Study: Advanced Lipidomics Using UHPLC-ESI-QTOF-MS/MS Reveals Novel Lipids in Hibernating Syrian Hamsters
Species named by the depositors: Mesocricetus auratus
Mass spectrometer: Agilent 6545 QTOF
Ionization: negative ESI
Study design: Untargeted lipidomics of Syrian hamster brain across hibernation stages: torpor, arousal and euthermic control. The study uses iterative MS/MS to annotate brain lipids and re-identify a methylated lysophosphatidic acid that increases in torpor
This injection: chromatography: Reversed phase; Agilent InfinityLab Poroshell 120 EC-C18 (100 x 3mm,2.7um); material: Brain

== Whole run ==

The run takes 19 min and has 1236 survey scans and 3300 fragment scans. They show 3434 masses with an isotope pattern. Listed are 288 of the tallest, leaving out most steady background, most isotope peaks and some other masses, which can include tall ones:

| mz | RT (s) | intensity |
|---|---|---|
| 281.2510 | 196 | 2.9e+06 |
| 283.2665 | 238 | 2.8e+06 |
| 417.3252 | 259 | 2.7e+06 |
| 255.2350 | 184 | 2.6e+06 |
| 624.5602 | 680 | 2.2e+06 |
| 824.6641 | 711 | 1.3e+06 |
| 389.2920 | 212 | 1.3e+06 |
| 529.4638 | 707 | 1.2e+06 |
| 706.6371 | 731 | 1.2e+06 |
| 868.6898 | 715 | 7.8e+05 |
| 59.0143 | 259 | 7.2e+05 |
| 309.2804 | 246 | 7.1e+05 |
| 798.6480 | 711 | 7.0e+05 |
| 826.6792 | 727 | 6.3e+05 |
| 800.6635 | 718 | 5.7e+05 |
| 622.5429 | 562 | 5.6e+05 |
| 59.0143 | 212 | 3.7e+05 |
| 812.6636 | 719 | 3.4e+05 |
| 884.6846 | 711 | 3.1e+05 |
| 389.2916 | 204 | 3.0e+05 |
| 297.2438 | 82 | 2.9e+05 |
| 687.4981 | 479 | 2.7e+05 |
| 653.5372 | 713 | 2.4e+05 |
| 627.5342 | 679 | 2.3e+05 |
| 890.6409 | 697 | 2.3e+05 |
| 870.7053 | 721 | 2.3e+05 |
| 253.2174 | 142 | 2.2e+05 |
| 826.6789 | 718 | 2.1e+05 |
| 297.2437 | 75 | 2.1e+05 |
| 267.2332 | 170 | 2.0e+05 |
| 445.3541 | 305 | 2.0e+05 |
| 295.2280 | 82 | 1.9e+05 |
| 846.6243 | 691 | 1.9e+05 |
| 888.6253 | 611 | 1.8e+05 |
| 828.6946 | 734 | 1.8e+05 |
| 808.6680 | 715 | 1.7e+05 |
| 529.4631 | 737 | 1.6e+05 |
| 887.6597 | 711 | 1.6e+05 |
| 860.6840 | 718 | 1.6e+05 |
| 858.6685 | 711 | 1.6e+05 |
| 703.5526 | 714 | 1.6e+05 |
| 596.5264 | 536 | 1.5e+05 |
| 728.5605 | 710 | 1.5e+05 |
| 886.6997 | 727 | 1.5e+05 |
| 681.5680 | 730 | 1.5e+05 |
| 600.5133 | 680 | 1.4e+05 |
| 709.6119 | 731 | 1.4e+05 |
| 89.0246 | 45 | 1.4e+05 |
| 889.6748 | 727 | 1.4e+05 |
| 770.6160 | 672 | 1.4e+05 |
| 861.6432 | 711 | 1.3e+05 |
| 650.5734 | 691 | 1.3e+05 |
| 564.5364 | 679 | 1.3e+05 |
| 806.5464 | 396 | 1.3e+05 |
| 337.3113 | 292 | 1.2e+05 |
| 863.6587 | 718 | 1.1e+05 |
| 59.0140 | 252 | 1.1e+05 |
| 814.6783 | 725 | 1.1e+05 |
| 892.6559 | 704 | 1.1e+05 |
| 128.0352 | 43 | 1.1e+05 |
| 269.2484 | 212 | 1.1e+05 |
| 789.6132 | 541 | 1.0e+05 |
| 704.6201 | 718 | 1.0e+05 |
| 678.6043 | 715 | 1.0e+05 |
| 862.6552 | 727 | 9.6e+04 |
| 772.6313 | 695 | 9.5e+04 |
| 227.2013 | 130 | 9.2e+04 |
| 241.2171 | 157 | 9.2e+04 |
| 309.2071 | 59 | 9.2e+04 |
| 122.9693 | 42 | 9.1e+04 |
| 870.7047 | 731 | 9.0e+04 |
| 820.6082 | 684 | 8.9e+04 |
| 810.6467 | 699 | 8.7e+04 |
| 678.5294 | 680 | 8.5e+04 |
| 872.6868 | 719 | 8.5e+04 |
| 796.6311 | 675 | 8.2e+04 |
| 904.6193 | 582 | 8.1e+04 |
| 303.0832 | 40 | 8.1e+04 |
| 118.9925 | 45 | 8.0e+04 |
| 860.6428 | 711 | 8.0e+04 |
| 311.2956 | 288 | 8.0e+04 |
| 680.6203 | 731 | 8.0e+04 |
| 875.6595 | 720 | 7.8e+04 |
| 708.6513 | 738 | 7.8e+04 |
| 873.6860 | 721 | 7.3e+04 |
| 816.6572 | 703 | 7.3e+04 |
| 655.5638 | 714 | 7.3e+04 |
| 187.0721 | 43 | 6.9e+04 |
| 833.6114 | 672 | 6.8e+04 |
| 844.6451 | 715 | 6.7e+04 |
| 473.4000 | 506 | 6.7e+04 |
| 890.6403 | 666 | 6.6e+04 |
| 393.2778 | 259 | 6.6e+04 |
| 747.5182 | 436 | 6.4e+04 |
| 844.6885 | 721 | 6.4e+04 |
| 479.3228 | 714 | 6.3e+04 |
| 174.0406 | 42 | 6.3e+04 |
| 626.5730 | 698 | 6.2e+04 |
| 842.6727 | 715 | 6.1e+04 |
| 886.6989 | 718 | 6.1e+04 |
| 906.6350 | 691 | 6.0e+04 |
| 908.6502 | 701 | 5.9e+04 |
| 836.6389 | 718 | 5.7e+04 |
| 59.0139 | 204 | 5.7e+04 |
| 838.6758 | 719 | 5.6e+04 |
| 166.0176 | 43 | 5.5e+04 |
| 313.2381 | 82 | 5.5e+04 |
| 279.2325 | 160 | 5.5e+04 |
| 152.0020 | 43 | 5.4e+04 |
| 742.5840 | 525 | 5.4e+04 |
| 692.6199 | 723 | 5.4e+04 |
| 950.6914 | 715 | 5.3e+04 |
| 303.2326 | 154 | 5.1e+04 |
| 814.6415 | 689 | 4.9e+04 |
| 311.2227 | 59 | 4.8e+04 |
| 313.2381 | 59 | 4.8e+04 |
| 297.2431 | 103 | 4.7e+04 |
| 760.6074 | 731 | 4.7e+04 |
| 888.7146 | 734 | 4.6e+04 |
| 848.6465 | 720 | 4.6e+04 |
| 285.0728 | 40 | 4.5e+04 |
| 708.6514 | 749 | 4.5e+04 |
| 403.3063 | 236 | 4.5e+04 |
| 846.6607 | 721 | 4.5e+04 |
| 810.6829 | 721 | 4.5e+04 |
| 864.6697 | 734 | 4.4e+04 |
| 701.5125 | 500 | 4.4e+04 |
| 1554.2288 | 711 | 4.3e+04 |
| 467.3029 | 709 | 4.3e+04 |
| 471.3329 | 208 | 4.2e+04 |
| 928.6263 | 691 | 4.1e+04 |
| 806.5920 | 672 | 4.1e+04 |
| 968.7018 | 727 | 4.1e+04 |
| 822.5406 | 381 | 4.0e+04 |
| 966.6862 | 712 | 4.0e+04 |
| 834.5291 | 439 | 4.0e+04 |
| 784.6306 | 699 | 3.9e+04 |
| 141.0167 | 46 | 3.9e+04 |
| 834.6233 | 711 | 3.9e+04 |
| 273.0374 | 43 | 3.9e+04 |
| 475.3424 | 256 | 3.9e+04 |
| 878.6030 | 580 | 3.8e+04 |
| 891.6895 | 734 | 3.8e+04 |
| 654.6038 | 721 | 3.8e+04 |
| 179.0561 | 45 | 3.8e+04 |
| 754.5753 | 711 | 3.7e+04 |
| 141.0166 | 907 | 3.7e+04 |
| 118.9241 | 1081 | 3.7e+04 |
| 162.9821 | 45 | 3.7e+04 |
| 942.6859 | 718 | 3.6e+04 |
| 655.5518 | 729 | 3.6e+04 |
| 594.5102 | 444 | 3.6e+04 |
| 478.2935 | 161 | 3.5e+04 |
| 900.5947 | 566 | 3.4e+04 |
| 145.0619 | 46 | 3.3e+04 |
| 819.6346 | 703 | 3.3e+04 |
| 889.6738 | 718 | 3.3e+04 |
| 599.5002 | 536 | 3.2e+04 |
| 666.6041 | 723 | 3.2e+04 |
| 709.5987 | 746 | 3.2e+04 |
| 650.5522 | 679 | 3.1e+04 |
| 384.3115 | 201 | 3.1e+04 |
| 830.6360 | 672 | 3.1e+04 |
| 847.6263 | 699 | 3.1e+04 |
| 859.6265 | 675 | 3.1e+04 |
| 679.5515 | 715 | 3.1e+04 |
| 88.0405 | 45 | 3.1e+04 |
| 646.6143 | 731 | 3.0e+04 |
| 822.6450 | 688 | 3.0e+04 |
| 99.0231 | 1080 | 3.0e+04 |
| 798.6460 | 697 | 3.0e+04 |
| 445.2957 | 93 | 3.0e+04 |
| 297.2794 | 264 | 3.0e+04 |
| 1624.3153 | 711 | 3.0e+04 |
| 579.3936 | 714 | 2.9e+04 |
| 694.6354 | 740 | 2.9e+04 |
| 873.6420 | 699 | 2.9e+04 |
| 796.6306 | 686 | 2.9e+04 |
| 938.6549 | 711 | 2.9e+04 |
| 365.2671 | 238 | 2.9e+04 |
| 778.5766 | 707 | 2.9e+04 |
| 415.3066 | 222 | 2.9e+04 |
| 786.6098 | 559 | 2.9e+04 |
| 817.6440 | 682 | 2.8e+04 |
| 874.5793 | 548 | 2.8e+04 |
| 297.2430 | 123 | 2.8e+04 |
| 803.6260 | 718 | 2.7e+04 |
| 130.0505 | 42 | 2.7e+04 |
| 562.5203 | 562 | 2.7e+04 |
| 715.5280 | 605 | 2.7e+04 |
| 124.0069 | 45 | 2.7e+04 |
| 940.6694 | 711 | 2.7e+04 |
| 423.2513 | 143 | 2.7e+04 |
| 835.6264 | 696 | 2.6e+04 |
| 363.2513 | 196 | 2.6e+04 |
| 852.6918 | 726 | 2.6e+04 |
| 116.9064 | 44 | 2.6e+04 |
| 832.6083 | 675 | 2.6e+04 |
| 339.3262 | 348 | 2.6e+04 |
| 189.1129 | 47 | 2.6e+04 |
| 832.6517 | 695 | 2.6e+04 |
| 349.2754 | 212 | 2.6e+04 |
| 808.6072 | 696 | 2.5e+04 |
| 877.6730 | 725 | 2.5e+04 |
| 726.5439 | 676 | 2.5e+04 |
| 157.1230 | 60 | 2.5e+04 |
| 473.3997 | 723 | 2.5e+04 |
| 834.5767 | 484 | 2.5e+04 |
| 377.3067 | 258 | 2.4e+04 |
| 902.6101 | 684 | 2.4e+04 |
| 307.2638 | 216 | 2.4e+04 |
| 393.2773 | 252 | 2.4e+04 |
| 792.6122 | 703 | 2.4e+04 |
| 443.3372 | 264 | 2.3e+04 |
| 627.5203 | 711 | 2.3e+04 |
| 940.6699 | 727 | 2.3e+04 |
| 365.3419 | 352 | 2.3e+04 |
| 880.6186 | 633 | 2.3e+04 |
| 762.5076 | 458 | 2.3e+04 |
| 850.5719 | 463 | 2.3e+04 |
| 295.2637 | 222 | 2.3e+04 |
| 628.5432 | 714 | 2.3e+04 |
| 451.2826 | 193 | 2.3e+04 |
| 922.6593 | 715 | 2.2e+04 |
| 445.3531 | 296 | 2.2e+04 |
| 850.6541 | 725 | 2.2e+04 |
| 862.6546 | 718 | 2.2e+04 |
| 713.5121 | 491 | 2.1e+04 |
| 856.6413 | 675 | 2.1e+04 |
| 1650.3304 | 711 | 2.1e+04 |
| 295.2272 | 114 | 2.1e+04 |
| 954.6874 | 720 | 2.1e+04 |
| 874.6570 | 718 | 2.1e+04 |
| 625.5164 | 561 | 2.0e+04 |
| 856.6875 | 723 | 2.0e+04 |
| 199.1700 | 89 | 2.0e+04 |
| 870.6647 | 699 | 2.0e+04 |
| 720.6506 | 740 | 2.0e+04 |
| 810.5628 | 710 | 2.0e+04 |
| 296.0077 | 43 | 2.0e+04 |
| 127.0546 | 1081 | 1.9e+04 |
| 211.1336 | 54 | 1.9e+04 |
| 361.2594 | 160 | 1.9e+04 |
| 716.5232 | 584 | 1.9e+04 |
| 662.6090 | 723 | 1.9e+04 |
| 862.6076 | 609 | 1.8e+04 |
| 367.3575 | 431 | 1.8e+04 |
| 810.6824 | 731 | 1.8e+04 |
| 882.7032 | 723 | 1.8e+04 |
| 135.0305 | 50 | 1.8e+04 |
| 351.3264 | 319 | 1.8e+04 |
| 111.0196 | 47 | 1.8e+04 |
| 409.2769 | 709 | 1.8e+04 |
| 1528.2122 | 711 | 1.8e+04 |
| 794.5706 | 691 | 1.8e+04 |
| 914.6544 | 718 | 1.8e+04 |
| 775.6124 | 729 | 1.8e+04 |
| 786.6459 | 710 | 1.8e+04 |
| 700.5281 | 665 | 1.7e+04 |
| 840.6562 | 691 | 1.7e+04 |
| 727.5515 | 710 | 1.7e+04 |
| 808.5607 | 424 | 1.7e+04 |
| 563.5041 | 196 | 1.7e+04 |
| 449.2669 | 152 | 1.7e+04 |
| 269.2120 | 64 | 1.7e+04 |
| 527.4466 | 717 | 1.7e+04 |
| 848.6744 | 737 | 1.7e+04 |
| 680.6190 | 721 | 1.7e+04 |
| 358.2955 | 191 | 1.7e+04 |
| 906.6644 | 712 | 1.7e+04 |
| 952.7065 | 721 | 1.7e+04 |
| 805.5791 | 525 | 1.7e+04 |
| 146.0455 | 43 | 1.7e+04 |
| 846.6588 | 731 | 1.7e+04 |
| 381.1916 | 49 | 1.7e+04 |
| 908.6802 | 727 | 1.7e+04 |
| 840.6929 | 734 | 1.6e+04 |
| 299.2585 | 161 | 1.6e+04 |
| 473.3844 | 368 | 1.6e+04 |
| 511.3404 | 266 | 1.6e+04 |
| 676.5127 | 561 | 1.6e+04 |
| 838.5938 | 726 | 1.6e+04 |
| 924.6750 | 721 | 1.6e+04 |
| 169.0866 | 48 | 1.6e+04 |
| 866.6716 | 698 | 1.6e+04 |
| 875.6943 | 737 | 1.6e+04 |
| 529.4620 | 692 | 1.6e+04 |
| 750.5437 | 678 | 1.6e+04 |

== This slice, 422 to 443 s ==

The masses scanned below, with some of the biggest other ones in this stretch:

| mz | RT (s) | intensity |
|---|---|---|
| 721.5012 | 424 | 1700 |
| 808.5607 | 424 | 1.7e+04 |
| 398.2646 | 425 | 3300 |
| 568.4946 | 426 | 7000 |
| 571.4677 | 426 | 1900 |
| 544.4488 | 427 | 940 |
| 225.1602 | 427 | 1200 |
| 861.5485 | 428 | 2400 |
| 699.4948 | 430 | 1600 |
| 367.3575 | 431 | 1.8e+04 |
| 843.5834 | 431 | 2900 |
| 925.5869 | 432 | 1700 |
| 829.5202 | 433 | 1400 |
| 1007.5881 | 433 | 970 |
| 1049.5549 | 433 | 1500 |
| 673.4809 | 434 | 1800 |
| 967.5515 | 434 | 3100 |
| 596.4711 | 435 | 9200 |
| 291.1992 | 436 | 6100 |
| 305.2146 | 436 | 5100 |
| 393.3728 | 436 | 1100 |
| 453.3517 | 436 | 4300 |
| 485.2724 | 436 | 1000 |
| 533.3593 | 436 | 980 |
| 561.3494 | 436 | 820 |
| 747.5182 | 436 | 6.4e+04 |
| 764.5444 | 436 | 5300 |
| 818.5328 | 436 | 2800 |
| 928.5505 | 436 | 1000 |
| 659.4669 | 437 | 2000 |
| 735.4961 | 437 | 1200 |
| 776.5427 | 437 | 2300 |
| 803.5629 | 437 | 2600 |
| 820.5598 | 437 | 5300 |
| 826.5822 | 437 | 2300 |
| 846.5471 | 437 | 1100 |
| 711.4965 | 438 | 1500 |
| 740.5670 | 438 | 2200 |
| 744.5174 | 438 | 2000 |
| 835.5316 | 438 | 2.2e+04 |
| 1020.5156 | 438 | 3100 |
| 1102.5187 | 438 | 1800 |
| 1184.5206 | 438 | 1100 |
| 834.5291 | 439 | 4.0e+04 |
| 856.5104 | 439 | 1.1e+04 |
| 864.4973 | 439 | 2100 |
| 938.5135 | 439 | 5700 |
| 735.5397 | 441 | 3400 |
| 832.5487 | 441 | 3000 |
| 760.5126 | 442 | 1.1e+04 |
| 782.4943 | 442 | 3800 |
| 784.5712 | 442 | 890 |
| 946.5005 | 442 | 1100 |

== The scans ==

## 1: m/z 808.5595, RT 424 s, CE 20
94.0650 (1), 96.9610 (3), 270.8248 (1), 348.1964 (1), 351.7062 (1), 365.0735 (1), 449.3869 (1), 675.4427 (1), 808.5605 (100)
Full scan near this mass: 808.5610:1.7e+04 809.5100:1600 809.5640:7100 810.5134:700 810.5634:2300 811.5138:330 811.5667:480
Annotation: Tentative composition C42H82NO11S-.

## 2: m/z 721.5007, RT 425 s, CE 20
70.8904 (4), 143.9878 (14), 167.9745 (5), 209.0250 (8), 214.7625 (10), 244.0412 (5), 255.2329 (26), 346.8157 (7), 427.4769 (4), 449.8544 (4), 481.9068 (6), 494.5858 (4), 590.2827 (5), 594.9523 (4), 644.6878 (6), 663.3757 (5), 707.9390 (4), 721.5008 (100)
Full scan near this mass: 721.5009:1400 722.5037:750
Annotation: Tentative composition C38H74O10P-.

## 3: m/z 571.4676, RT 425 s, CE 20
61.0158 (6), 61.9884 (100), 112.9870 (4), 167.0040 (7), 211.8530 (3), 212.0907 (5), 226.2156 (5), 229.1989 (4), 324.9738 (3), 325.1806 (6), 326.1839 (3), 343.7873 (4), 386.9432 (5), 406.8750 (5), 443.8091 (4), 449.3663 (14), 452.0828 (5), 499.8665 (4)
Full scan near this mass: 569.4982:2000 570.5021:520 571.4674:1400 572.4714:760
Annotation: Candidate ion formulas, none certain: C32H63N2O6- 0.12.

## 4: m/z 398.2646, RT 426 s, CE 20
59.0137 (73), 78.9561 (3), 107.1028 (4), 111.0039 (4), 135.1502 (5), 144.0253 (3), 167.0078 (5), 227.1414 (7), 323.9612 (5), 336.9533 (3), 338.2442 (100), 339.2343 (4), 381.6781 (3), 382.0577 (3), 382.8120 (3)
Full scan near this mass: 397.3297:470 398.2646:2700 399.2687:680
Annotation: Candidate ion formulas, none certain: C20H36N3O5- 0.17. Neutral losses: C2H4O2 to 338.2442. Low-mass fragments fit 59.0137 C2H3O2-.

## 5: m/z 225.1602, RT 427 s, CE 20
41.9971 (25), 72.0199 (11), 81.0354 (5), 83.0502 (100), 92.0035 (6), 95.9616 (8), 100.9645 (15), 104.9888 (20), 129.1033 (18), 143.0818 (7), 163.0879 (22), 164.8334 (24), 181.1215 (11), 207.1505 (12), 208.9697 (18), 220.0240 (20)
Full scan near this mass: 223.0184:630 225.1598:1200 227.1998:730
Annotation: C12H21N2O2-; most likely C12H22N2O2 as [M-H]-. No structure assigned.
Peaks: 207.1505 C12H19N2O-; 163.0879 C9H11N2O-; 143.0818 C6H11N2O2-; 129.1033 C6H13N2O-; 83.0502 C5H7O-
Candidates for C12H22N2O2 [M-H]-, with the chance of each: 1,8-diazacyclotetradeca-7,14-diene-7,14-diol, OC1=NCCCCCC(O)=NCCCCC1 0.14; none of these 0.86

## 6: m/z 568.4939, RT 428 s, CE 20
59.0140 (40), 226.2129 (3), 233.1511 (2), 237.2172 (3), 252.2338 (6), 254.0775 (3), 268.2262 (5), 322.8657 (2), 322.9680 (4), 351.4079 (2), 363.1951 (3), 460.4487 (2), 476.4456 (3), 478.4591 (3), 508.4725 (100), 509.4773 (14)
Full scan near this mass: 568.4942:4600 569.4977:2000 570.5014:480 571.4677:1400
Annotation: Tentative composition C34H66NO5-. This scan alone may not settle the call.
Peaks: 508.4725 C32H62NO3-; 252.2338 C16H30NO-; 59.0140 C2H3O2-

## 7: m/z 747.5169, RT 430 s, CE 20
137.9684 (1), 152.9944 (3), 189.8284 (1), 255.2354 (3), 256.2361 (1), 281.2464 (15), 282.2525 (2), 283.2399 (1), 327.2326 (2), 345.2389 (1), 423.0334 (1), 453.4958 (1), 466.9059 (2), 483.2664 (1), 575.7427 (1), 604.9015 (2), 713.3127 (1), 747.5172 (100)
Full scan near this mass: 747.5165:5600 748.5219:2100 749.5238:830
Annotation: Ion formula C40H76O10P-; adduct and structure open.

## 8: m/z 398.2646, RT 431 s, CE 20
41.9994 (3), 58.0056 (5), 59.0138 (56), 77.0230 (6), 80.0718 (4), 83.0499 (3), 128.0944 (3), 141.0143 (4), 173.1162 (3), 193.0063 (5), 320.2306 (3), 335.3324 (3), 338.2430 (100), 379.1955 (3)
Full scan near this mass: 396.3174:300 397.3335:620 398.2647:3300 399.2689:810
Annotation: Candidate ion formulas, none certain: C20H36N3O5- 0.55. Under C20H36N3O5-: fragments: 338.2430 C18H32N3O3-, 59.0138 C2H3O2-. Neutral losses: C2H4O2 to 338.2430.

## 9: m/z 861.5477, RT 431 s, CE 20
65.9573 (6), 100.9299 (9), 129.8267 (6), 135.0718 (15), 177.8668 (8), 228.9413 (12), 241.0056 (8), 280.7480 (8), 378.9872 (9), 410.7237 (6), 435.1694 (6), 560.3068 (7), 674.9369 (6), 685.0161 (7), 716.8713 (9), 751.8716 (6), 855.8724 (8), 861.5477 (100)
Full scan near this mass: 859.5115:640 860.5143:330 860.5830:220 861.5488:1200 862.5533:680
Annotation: Tentative composition C45H82O13P-.

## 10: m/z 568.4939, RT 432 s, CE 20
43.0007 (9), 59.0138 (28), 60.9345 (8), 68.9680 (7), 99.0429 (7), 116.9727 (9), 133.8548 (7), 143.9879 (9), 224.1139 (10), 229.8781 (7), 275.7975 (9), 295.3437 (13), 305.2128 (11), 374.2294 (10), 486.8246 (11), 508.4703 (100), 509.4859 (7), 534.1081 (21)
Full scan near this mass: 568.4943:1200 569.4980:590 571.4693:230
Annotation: Tentative composition C34H66NO5-.
Peaks: 508.4703 C32H62NO3-; 305.2128 C19H29O3-; 59.0138 C2H3O2-

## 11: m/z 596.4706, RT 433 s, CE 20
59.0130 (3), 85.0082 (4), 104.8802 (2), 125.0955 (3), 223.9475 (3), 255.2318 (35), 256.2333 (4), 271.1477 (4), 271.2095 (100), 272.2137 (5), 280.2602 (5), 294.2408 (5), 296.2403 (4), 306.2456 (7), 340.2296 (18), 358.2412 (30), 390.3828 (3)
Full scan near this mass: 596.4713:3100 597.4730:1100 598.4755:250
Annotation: [M-H]- of C35H67NO4S; a weak lead is 2-(hexadecanoylamino)-3-hexadecanoylsulfanylpropanoic acid, CCCCCCCCCCCCCCCC(=O)NC(CSC(=O)CCCCCCCCCCCCCCC)C(=O)O or something close to it. Likely class: Carboxylic acids and derivatives.
Peaks: 358.2412 C19H36NO3S-; 340.2296 C19H34NO2S-; 306.2456 C16H36NO2S-; 296.2403 C18H34NS-; 271.2095 C16H31OS-; 255.2318 C16H31O2-

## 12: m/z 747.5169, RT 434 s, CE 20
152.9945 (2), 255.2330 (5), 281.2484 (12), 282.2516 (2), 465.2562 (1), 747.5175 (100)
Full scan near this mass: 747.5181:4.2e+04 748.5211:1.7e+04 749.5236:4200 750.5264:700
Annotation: Level 3: PG 16:0_18:1 | C40H77O10P | [M-H]-.
Peaks: 747.5175 C40H76O10P- (precursor); 281.2484 C18H33O2-; 255.2330 C16H31O2-; 152.9945 C3H6O5P-

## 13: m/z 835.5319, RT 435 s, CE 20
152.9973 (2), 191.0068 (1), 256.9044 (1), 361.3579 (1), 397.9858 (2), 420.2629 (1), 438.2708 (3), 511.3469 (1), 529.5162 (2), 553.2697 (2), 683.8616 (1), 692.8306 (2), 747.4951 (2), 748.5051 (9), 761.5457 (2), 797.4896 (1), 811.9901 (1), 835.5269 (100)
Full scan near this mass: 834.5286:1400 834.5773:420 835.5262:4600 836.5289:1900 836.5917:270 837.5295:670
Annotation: Ion formula C46H77NO10P-; adduct and structure open. The selected precursor is its M+1 isotope peak.

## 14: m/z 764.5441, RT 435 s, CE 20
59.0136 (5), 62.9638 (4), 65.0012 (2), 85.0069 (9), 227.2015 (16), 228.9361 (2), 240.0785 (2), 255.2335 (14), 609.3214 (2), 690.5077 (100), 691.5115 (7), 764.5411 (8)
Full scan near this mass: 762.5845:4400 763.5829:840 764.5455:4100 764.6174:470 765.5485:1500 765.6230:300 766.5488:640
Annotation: Ion formula C40H79NO10P-; adduct and structure open. Likely class: Glycerophospholipids.
Peaks: 764.5411 C40H79NO10P- (precursor); 690.5077 C37H73NO8P-; 255.2335 C16H31O2-; 227.2015 C14H27O2-; 59.0136 C2H3O2-

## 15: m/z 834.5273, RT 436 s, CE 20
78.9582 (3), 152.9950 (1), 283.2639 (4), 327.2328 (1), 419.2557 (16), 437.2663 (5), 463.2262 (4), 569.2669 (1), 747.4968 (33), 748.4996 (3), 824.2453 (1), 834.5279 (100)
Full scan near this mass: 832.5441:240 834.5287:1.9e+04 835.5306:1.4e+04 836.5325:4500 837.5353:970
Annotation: C46H77NO10P-; most likely C46H78NO10P as [M-H]-. No structure assigned. Likely class: Glycerophospholipids.
Peaks: 834.5279 C46H77NO10P- (precursor); 747.4968 C43H72O8P-; 463.2262 C25H36O6P-; 437.2663 C21H42O7P-; 419.2557 C21H40O6P-; 283.2639 C18H35O2-; 78.9582 O3P-

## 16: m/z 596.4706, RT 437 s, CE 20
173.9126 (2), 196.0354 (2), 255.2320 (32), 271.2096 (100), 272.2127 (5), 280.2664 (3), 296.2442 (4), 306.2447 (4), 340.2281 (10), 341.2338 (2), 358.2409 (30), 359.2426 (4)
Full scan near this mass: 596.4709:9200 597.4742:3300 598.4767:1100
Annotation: [M-H]- of C35H67NO4S; a weak lead is 2-(hexadecanoylamino)-3-hexadecanoylsulfanylpropanoic acid, CCCCCCCCCCCCCCCC(=O)NC(CSC(=O)CCCCCCCCCCCCCCC)C(=O)O or something close to it. Likely class: Carboxylic acids and derivatives.
Peaks: 358.2409 C19H36NO3S-; 271.2096 C16H31OS-; 255.2320 C16H31O2-

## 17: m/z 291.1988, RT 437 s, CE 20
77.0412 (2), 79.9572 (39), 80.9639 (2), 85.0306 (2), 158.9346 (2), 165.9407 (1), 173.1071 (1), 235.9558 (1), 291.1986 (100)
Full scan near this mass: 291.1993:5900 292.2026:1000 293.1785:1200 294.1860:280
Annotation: Candidate ion formulas, none certain: C15H31O3S- 0.14.

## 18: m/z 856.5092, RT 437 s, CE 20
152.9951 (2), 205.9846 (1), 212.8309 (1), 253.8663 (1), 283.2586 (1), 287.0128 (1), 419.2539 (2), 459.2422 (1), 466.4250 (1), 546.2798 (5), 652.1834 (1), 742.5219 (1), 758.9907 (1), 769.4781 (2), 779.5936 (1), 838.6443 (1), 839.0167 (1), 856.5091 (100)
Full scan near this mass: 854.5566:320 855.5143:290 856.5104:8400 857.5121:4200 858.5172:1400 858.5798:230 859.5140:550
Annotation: Comes out with scan 15, and together they fit one molecule, C46H78NO10P, as [M-H]- there and [M+Na-2H]- here. Lipid PS 40:6 (C46H78NO10P, [M+Na-2H]-); chains and positions are not fixed. This ion alone may not settle the call.
Peaks: 856.5091 C46H76NNaO10P- (precursor); 546.2798 C24H46NNaO9P-; 205.9846 C5H5NO6P-

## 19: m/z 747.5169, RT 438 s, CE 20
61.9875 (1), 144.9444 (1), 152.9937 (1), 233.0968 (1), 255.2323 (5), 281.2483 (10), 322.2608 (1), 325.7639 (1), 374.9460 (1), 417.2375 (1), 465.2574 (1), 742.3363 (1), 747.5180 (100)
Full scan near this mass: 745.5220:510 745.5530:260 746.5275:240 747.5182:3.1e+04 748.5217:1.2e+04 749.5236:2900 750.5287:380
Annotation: Ion formula C40H76O10P-; adduct and structure open. Likely class: Glycerophospholipids. This scan alone may not settle the call.
Peaks: 747.5180 C40H76O10P- (precursor); 281.2483 C18H33O2-; 255.2323 C16H31O2-; 233.0968 C17H13O-

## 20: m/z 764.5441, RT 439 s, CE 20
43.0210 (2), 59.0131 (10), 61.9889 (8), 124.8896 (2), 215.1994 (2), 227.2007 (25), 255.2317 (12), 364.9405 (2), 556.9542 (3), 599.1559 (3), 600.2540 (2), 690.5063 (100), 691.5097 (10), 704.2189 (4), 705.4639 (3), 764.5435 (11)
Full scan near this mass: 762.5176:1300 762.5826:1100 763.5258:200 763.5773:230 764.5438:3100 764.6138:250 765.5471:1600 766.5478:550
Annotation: phosphatidylcholine; PC 14:0_16:0; C38H76NO8P; [M+CH3COO]-.
Peaks: 764.5435 C40H79NO10P- (precursor); 690.5063 C37H73NO8P-; 255.2317 C16H31O2-; 227.2007 C14H27O2-; 59.0131 C2H3O2-

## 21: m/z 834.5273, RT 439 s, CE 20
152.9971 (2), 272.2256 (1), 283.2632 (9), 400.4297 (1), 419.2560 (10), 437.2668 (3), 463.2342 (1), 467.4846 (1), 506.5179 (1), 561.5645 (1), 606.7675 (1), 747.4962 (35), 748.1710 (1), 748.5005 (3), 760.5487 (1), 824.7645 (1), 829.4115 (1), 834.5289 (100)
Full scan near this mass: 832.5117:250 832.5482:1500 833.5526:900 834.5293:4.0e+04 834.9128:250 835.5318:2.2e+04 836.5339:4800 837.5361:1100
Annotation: Elutes with scan 18, and together they fit one molecule, C46H78NO10P, as [M+Na-2H]- there and [M-H]- here. That would make the ion C46H77NO10P-.
Peaks: 834.5289 C46H77NO10P- (precursor); 747.4962 C43H72O8P-; 419.2560 C21H40O6P-; 283.2632 C18H35O2-

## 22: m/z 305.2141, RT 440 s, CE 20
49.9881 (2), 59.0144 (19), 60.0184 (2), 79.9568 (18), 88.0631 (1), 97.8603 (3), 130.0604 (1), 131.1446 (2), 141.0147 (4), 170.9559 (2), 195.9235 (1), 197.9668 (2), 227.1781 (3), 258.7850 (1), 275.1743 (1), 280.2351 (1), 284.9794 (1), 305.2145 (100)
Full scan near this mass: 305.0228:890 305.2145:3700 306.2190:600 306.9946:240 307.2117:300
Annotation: Candidate ion formulas, none certain: C16H33O3S- 0.37. Low-mass fragments fit 131.1446 C8H19O-, 59.0144 C2H3O2-.

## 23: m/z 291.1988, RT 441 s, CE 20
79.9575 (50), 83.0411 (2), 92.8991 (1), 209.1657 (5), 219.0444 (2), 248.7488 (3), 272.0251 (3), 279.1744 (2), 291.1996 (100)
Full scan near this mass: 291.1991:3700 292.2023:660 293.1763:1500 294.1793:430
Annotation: Candidate ion formulas, none certain: C15H31O3S- 0.13.

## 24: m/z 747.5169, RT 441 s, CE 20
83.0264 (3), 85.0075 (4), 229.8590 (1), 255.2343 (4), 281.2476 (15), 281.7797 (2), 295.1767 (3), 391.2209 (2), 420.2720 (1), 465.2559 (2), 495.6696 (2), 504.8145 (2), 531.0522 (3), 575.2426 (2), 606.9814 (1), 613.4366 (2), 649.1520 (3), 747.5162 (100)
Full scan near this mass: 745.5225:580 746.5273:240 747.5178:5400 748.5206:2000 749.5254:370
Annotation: Tentative composition C40H76O10P-.

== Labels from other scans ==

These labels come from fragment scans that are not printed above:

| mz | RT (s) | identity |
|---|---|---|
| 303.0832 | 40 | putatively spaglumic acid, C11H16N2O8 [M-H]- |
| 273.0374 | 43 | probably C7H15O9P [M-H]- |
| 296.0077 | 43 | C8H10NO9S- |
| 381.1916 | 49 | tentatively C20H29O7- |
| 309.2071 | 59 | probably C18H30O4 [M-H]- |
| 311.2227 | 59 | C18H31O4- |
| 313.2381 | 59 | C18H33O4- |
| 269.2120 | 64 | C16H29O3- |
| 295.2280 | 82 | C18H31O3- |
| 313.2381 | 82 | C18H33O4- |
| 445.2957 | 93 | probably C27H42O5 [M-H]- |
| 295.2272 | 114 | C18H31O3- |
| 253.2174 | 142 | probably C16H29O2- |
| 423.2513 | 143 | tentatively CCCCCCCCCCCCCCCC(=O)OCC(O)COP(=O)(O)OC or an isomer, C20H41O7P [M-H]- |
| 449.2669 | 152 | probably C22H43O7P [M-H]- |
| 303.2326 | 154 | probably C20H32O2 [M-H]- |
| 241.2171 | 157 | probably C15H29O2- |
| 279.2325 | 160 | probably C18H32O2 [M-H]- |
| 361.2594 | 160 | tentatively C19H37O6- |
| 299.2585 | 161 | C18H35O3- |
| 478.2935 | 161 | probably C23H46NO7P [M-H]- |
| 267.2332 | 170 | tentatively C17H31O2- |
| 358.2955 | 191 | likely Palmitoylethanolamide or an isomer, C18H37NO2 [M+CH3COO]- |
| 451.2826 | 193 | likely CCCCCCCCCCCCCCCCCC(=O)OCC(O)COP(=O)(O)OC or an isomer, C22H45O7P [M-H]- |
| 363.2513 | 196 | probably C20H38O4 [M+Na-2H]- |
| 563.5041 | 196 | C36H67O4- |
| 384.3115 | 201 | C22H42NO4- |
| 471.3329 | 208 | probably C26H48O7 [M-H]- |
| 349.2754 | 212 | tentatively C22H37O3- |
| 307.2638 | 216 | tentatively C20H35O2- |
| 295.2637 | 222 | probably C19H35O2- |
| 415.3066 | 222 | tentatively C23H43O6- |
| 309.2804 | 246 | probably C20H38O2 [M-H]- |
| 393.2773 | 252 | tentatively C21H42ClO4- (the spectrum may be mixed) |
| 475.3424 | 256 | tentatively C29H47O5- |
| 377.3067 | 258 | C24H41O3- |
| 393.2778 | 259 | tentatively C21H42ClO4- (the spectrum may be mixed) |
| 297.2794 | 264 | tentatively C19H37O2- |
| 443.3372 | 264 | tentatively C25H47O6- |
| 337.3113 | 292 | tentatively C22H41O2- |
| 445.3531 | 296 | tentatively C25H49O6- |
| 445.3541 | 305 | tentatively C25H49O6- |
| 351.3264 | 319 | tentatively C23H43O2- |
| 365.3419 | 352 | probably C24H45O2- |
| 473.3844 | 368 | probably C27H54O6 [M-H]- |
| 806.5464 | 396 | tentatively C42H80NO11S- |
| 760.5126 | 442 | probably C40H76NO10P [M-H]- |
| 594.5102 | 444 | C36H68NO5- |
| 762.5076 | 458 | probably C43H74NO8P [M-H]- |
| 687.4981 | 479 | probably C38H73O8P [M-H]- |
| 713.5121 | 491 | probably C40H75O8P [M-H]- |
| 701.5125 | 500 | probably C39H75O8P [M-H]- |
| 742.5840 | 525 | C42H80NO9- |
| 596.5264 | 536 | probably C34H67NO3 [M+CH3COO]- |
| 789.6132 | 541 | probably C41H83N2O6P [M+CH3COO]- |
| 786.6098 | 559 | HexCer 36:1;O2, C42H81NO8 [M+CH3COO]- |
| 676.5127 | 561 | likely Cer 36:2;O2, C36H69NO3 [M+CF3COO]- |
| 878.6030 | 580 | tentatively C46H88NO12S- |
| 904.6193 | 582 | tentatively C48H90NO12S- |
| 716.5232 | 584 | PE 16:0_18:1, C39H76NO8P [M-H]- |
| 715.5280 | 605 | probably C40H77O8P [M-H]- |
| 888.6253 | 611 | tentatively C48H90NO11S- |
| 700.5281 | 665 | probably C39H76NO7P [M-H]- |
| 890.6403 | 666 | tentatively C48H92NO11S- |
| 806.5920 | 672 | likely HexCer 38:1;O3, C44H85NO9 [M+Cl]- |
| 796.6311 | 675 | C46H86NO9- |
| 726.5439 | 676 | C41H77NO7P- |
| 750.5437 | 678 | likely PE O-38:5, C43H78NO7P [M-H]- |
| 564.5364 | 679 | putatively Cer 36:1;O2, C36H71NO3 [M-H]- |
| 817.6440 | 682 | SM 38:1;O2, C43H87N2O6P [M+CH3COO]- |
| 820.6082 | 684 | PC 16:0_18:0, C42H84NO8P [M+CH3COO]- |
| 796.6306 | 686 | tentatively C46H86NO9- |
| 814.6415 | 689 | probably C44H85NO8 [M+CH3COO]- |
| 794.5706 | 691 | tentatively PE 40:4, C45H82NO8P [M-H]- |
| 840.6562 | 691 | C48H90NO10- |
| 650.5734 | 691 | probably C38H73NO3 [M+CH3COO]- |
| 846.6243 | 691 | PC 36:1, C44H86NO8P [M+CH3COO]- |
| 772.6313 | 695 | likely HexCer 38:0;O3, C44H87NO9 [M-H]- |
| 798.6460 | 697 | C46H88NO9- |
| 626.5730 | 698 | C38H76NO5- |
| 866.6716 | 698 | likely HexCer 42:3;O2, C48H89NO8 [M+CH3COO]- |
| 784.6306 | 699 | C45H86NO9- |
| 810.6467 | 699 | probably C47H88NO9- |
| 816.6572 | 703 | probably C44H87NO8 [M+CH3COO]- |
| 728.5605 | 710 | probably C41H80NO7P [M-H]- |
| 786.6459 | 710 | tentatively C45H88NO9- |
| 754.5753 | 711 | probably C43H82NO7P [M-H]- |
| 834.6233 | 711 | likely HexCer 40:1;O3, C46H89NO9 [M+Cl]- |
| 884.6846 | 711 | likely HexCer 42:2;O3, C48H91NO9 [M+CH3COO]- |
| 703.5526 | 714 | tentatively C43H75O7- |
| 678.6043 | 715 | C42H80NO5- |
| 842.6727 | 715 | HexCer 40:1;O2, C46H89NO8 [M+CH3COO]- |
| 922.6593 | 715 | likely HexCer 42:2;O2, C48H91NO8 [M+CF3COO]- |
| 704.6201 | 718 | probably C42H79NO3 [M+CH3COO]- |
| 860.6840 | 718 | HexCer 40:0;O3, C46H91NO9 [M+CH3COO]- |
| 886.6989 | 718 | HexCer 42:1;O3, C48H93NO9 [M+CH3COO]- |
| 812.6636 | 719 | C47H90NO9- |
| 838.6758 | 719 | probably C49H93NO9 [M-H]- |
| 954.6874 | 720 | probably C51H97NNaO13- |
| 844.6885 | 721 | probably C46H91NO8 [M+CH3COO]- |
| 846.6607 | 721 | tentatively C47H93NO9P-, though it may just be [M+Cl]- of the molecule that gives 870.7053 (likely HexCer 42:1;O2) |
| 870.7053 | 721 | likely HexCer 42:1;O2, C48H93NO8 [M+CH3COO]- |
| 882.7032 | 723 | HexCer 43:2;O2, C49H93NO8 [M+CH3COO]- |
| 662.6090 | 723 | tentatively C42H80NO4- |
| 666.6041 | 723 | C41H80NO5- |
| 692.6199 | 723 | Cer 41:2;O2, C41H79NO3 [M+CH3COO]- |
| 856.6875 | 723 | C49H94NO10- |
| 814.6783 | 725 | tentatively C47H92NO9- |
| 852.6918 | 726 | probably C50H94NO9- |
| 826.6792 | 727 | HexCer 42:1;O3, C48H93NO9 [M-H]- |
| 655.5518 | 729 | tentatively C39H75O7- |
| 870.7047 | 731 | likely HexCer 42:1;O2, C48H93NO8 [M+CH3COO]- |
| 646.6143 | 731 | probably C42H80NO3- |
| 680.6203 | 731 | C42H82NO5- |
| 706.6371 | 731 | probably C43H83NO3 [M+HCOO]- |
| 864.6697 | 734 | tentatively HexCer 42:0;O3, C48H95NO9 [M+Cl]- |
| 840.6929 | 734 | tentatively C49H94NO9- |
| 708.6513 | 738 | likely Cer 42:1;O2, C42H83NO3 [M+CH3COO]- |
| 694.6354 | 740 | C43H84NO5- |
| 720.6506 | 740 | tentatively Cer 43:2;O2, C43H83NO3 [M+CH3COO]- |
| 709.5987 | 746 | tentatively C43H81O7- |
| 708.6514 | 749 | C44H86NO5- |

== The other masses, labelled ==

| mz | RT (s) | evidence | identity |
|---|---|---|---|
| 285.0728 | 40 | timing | probably [M-H-H2O]- of the molecule that gives 303.0832 (putatively spaglumic acid) |
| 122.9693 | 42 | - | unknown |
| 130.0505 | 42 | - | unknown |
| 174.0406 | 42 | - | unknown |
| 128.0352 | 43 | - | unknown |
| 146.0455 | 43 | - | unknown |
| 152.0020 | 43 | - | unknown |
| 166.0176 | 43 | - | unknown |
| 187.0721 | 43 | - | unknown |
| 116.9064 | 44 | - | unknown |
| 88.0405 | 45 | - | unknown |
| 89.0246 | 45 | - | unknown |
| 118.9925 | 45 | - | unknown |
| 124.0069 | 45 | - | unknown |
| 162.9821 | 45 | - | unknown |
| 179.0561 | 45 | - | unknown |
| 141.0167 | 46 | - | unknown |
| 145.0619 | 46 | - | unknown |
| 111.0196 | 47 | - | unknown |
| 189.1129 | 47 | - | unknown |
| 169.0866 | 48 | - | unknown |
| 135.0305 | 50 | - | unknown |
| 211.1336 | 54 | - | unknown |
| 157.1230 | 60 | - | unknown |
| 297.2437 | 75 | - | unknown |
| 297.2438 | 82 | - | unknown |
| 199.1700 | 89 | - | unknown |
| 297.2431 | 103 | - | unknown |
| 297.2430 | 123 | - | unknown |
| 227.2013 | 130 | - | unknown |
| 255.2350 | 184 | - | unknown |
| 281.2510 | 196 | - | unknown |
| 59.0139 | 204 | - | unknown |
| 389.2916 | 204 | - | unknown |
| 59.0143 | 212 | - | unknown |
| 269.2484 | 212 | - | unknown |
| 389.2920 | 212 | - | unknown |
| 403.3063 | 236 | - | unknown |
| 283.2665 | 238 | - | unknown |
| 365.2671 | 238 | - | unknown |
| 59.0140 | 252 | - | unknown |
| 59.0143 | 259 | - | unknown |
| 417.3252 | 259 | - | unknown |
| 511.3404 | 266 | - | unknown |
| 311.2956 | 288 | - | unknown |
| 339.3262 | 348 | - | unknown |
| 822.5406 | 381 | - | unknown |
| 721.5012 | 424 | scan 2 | tentatively C38H74O10P- |
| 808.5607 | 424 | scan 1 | tentatively C42H82NO11S- |
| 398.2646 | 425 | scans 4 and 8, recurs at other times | unknown (perhaps background, or a peak's tail) |
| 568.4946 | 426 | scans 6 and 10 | tentatively C34H66NO5-, which with 544.4488 and 571.4677 fits [M+CH3COO]- of C32H63NO3 |
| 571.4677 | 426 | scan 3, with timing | probably [M+NO3]- of the molecule that gives 568.4946 (tentatively C32H63NO3) |
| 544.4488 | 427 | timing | probably [M+Cl]- of the molecule that gives 568.4946 (tentatively C32H63NO3) |
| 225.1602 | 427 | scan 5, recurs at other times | probably C12H22N2O2 [M-H]- (perhaps background, or a peak's tail) |
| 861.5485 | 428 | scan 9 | tentatively C45H82O13P- |
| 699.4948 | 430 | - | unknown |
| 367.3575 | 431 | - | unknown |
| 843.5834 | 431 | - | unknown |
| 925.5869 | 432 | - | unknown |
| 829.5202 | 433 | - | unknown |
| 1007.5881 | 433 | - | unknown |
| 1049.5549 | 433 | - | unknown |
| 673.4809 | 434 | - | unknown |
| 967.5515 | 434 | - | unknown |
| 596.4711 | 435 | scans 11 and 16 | tentatively 2-(hexadecanoylamino)-3-hexadecanoylsulfanylpropanoic acid or an isomer, C35H67NO4S [M-H]- |
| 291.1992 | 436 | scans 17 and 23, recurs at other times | unknown (perhaps background, or a peak's tail) |
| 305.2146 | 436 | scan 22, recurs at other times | unknown (perhaps background, or a peak's tail) |
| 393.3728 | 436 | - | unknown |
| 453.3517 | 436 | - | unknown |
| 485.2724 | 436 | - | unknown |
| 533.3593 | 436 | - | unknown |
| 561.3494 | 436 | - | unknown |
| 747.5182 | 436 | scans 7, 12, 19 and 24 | PG 16:0_18:1 or its isomer BMP, C40H77O10P [M-H]- |
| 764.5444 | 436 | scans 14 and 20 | PC 14:0_16:0, C38H76NO8P [M+CH3COO]- |
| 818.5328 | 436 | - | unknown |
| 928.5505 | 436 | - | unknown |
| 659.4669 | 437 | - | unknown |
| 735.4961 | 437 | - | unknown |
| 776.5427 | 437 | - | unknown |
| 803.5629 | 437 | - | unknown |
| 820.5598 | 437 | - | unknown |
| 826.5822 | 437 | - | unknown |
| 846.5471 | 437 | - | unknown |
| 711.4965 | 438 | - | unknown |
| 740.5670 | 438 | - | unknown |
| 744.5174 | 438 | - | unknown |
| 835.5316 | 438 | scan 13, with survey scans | probably an isotope peak of 834.5291 |
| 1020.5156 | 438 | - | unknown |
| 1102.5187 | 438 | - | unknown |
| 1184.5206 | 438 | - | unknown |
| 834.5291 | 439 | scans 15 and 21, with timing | probably [M-H]- of the molecule that gives 856.5104 (likely PS 40:6) |
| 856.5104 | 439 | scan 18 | likely PS 40:6, C46H78NO10P [M+Na-2H]- |
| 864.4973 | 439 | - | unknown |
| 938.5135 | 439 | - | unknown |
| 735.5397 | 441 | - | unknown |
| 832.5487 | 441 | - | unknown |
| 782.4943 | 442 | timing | probably [M+Na-2H]- of the molecule that gives 760.5126 (C40H76NO10P) |
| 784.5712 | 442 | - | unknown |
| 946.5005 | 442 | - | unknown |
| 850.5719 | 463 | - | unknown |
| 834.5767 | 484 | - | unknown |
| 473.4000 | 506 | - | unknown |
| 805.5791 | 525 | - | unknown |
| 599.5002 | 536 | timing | probably [M+NO3]- of the molecule that gives 596.5264 (C34H67NO3) |
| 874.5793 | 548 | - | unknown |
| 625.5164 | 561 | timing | probably [M+NO3]- of the molecule that gives 676.5127 (likely Cer 36:2;O2) |
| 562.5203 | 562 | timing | probably [M-H]- of the molecule that gives 676.5127 (likely Cer 36:2;O2) |
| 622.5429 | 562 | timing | probably [M+CH3COO]- of the molecule that gives 676.5127 (likely Cer 36:2;O2) |
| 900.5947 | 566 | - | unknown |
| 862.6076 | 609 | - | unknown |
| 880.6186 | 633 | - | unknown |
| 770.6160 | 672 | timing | probably [M-H]- of the molecule that gives 806.5920 (likely HexCer 38:1;O3) |
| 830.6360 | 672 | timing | probably [M+CH3COO]- of the molecule that gives 806.5920 (likely HexCer 38:1;O3) |
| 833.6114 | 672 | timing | probably [M+NO3]- of the molecule that gives 806.5920 (likely HexCer 38:1;O3) |
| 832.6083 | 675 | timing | probably [M+Cl]- of the molecule that gives 796.6311 (C46H87NO9) |
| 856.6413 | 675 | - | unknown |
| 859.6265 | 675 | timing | probably [M+NO3]- of the molecule that gives 796.6311 (C46H87NO9) |
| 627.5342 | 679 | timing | probably [M+NO3]- of the molecule that gives 564.5364 (putatively Cer 36:1;O2) |
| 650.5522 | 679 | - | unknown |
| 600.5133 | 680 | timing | probably [M+Cl]- of the molecule that gives 564.5364 (putatively Cer 36:1;O2) |
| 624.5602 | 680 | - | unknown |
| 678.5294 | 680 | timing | probably [M+CF3COO]- of the molecule that gives 564.5364 (putatively Cer 36:1;O2) |
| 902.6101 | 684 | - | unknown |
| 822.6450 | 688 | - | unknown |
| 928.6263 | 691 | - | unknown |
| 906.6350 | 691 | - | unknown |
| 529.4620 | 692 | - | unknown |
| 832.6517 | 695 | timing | probably [M+CH3COO]- of the molecule that gives 772.6313 (likely HexCer 38:0;O3) |
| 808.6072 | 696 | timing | probably [M+Cl]- of the molecule that gives 772.6313 (likely HexCer 38:0;O3) |
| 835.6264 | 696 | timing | probably [M+NO3]- of the molecule that gives 772.6313 (likely HexCer 38:0;O3) |
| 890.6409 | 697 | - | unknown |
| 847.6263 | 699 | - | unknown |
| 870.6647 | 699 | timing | probably [M+CH3COO]- of the molecule that gives 810.6467 (C47H89NO9) |
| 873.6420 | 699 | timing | probably [M+NO3]- of the molecule that gives 810.6467 (C47H89NO9) |
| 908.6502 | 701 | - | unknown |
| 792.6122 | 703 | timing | probably [M+Cl]- of the molecule that gives 816.6572 (C44H87NO8) |
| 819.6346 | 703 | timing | probably [M+NO3]- of the molecule that gives 816.6572 (C44H87NO8) |
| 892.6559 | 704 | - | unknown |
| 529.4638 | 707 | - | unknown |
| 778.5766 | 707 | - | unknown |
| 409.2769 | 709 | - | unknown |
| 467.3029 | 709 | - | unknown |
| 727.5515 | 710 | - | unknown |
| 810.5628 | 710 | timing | probably [M-H+CH3COONa]- of the molecule that gives 728.5605 (C41H80NO7P) |
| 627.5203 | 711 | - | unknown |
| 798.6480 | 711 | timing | probably [M-H]- of the molecule that gives 834.6233 (likely HexCer 40:1;O3) |
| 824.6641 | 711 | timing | probably [M-H]- of the molecule that gives 884.6846 (likely HexCer 42:2;O3) |
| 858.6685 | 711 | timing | probably [M+CH3COO]- of the molecule that gives 834.6233 (likely HexCer 40:1;O3) |
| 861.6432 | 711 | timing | probably [M+NO3]- of the molecule that gives 834.6233 (likely HexCer 40:1;O3) |
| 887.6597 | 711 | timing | probably [M+NO3]- of the molecule that gives 884.6846 (likely HexCer 42:2;O3) |
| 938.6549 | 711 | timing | probably [M+CF3COO]- of the molecule that gives 884.6846 (likely HexCer 42:2;O3) |
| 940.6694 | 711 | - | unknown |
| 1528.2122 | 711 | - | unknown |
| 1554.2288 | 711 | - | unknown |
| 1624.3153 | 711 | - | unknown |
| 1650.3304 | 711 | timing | probably [2M-H]- of the molecule that gives 884.6846 (likely HexCer 42:2;O3) |
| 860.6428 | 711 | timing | probably [M+Cl]- of the molecule that gives 884.6846 (likely HexCer 42:2;O3) |
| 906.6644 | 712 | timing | probably [M-H+CH3COONa]- of the molecule that gives 884.6846 (likely HexCer 42:2;O3) |
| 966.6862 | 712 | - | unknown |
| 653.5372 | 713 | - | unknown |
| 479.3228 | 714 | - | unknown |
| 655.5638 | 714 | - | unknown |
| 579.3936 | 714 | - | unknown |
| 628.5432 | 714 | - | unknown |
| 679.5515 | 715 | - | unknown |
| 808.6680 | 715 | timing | probably [M-H]- of the molecule that gives 922.6593 (likely HexCer 42:2;O2) |
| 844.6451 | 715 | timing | probably [M+Cl]- of the molecule that gives 922.6593 (likely HexCer 42:2;O2) |
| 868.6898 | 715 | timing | probably [M+CH3COO]- of the molecule that gives 922.6593 (likely HexCer 42:2;O2) |
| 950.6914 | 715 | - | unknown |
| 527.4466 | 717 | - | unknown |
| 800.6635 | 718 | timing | probably [M-H]- of the molecule that gives 860.6840 (HexCer 40:0;O3) |
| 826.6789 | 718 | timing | probably [M-H]- of the molecule that gives 886.6989 (HexCer 42:1;O3) |
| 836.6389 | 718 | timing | probably [M+Cl]- of the molecule that gives 860.6840 (HexCer 40:0;O3) |
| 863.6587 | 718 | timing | probably [M+NO3]- of the molecule that gives 860.6840 (HexCer 40:0;O3) |
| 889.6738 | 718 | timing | probably [M+NO3]- of the molecule that gives 886.6989 (HexCer 42:1;O3) |
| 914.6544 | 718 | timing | probably [M+CF3COO]- of the molecule that gives 860.6840 (HexCer 40:0;O3) |
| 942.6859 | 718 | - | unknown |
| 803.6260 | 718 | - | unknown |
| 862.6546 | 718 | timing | probably [M+Cl]- of the molecule that gives 886.6989 (HexCer 42:1;O3) |
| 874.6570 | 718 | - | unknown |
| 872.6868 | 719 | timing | probably [M+CH3COO]- of the molecule that gives 812.6636 (C47H91NO9) |
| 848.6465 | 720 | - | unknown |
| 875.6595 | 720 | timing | probably [M+NO3]- of the molecule that gives 812.6636 (C47H91NO9) |
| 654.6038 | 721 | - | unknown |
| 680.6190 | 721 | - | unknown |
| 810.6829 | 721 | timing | probably [M-H]- of the molecule that gives 870.7053 (likely HexCer 42:1;O2) |
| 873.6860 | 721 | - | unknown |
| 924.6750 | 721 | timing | probably [M+CF3COO]- of the molecule that gives 870.7053 (likely HexCer 42:1;O2) |
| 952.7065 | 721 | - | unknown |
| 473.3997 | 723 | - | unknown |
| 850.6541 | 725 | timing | probably [M+Cl]- of the molecule that gives 814.6783 (tentatively C47H93NO9) |
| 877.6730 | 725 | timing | probably [M+NO3]- of the molecule that gives 814.6783 (tentatively C47H93NO9) |
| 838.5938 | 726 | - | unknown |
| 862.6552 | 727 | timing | probably [M+Cl]- of the molecule that gives 826.6792 (HexCer 42:1;O3) |
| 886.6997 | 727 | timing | probably [M+CH3COO]- of the molecule that gives 826.6792 (HexCer 42:1;O3) |
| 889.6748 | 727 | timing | probably [M+NO3]- of the molecule that gives 826.6792 (HexCer 42:1;O3) |
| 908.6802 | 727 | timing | probably [M-H+CH3COONa]- of the molecule that gives 826.6792 (HexCer 42:1;O3) |
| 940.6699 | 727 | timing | probably [M+CF3COO]- of the molecule that gives 826.6792 (HexCer 42:1;O3) |
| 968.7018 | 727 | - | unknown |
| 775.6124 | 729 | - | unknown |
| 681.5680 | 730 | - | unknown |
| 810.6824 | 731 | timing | probably [M-H]- of the molecule that gives 870.7047 (likely HexCer 42:1;O2) |
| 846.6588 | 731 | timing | probably [M+Cl]- of the molecule that gives 870.7047 (likely HexCer 42:1;O2) |
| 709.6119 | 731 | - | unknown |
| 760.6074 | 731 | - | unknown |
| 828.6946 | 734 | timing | probably [M-H]- of the molecule that gives 864.6697 (tentatively HexCer 42:0;O3) |
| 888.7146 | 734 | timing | probably [M+CH3COO]- of the molecule that gives 864.6697 (tentatively HexCer 42:0;O3) |
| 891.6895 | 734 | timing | probably [M+NO3]- of the molecule that gives 864.6697 (tentatively HexCer 42:0;O3) |
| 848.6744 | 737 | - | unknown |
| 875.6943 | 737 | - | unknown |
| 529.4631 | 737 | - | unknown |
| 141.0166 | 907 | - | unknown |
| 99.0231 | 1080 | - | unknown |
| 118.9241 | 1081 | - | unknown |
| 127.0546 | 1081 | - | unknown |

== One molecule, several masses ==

- At 40 s, 2 masses probably come from one molecule, putatively spaglumic acid (C11H16N2O8): 303.0832 [M-H]- and 285.0728 [M-H-H2O]-.
- At 426 s, 3 masses probably come from one molecule, C32H63NO3: 568.4946 [M+CH3COO]-, 544.4488 [M+Cl]- and 571.4677 [M+NO3]-.
- At 439 s, 2 masses probably come from one molecule, likely PS 40:6 (C46H78NO10P): 856.5104 [M+Na-2H]- and 834.5291 [M-H]-.
- At 442 s, 2 masses probably come from one molecule, C40H76NO10P: 760.5126 [M-H]- and 782.4943 [M+Na-2H]-.
- At 536 s, 2 masses probably come from one molecule, C34H67NO3: 596.5264 [M+CH3COO]- and 599.5002 [M+NO3]-.
- At 561 s, 4 masses probably come from one molecule, likely Cer 36:2;O2 (C36H69NO3): 676.5127 [M+CF3COO]-, 562.5203 [M-H]-, 622.5429 [M+CH3COO]- and 625.5164 [M+NO3]-.
- At 672 s, 4 masses probably come from one molecule, likely HexCer 38:1;O3 (C44H85NO9): 806.5920 [M+Cl]-, 770.6160 [M-H]-, 830.6360 [M+CH3COO]- and 833.6114 [M+NO3]-.
- At 675 s, 3 masses probably come from one molecule, C46H87NO9: 796.6311 [M-H]-, 832.6083 [M+Cl]- and 859.6265 [M+NO3]-.
- At 679 s, 4 masses probably come from one molecule, putatively Cer 36:1;O2 (C36H71NO3): 564.5364 [M-H]-, 600.5133 [M+Cl]-, 627.5342 [M+NO3]- and 678.5294 [M+CF3COO]-.
- At 695 s, 4 masses probably come from one molecule, likely HexCer 38:0;O3 (C44H87NO9): 772.6313 [M-H]-, 832.6517 [M+CH3COO]-, 808.6072 [M+Cl]- and 835.6264 [M+NO3]-.
- At 699 s, 3 masses probably come from one molecule, C47H89NO9: 810.6467 [M-H]-, 870.6647 [M+CH3COO]- and 873.6420 [M+NO3]-.
- At 703 s, 3 masses probably come from one molecule, C44H87NO8: 816.6572 [M+CH3COO]-, 792.6122 [M+Cl]- and 819.6346 [M+NO3]-.
- At 710 s, 2 masses probably come from one molecule, C41H80NO7P: 728.5605 [M-H]- and 810.5628 [M-H+CH3COONa]-.
- At 711 s, 7 masses probably come from one molecule, likely HexCer 42:2;O3 (C48H91NO9): 884.6846 [M+CH3COO]-, 824.6641 [M-H]-, 860.6428 [M+Cl]-, 887.6597 [M+NO3]-, 906.6644 [M-H+CH3COONa]-, 938.6549 [M+CF3COO]- and 1650.3304 [2M-H]-.
- At 711 s, 4 masses probably come from one molecule, likely HexCer 40:1;O3 (C46H89NO9): 834.6233 [M+Cl]-, 798.6480 [M-H]-, 858.6685 [M+CH3COO]- and 861.6432 [M+NO3]-.
- At 715 s, 4 masses probably come from one molecule, likely HexCer 42:2;O2 (C48H91NO8): 922.6593 [M+CF3COO]-, 808.6680 [M-H]-, 868.6898 [M+CH3COO]- and 844.6451 [M+Cl]-.
- At 718 s, 5 masses probably come from one molecule, HexCer 40:0;O3 (C46H91NO9): 860.6840 [M+CH3COO]-, 800.6635 [M-H]-, 836.6389 [M+Cl]-, 863.6587 [M+NO3]- and 914.6544 [M+CF3COO]-.
- At 718 s, 4 masses probably come from one molecule, HexCer 42:1;O3 (C48H93NO9): 886.6989 [M+CH3COO]-, 826.6789 [M-H]-, 862.6546 [M+Cl]- and 889.6738 [M+NO3]-.
- At 719 s, 3 masses probably come from one molecule, C47H91NO9: 812.6636 [M-H]-, 872.6868 [M+CH3COO]- and 875.6595 [M+NO3]-.
- At 721 s, 3 masses probably come from one molecule, likely HexCer 42:1;O2 (C48H93NO8): 870.7053 [M+CH3COO]-, 810.6829 [M-H]- and 924.6750 [M+CF3COO]-.
- At 725 s, 3 masses probably come from one molecule, C47H93NO9: 814.6783 [M-H]-, 850.6541 [M+Cl]- and 877.6730 [M+NO3]-.
- At 727 s, 6 masses probably come from one molecule, HexCer 42:1;O3 (C48H93NO9): 826.6792 [M-H]-, 886.6997 [M+CH3COO]-, 862.6552 [M+Cl]-, 889.6748 [M+NO3]-, 908.6802 [M-H+CH3COONa]- and 940.6699 [M+CF3COO]-.
- At 731 s, 3 masses probably come from one molecule, likely HexCer 42:1;O2 (C48H93NO8): 870.7047 [M+CH3COO]-, 810.6824 [M-H]- and 846.6588 [M+Cl]-.
- At 734 s, 4 masses probably come from one molecule, tentatively HexCer 42:0;O3 (C48H95NO9): 864.6697 [M+Cl]-, 828.6946 [M-H]-, 888.7146 [M+CH3COO]- and 891.6895 [M+NO3]-.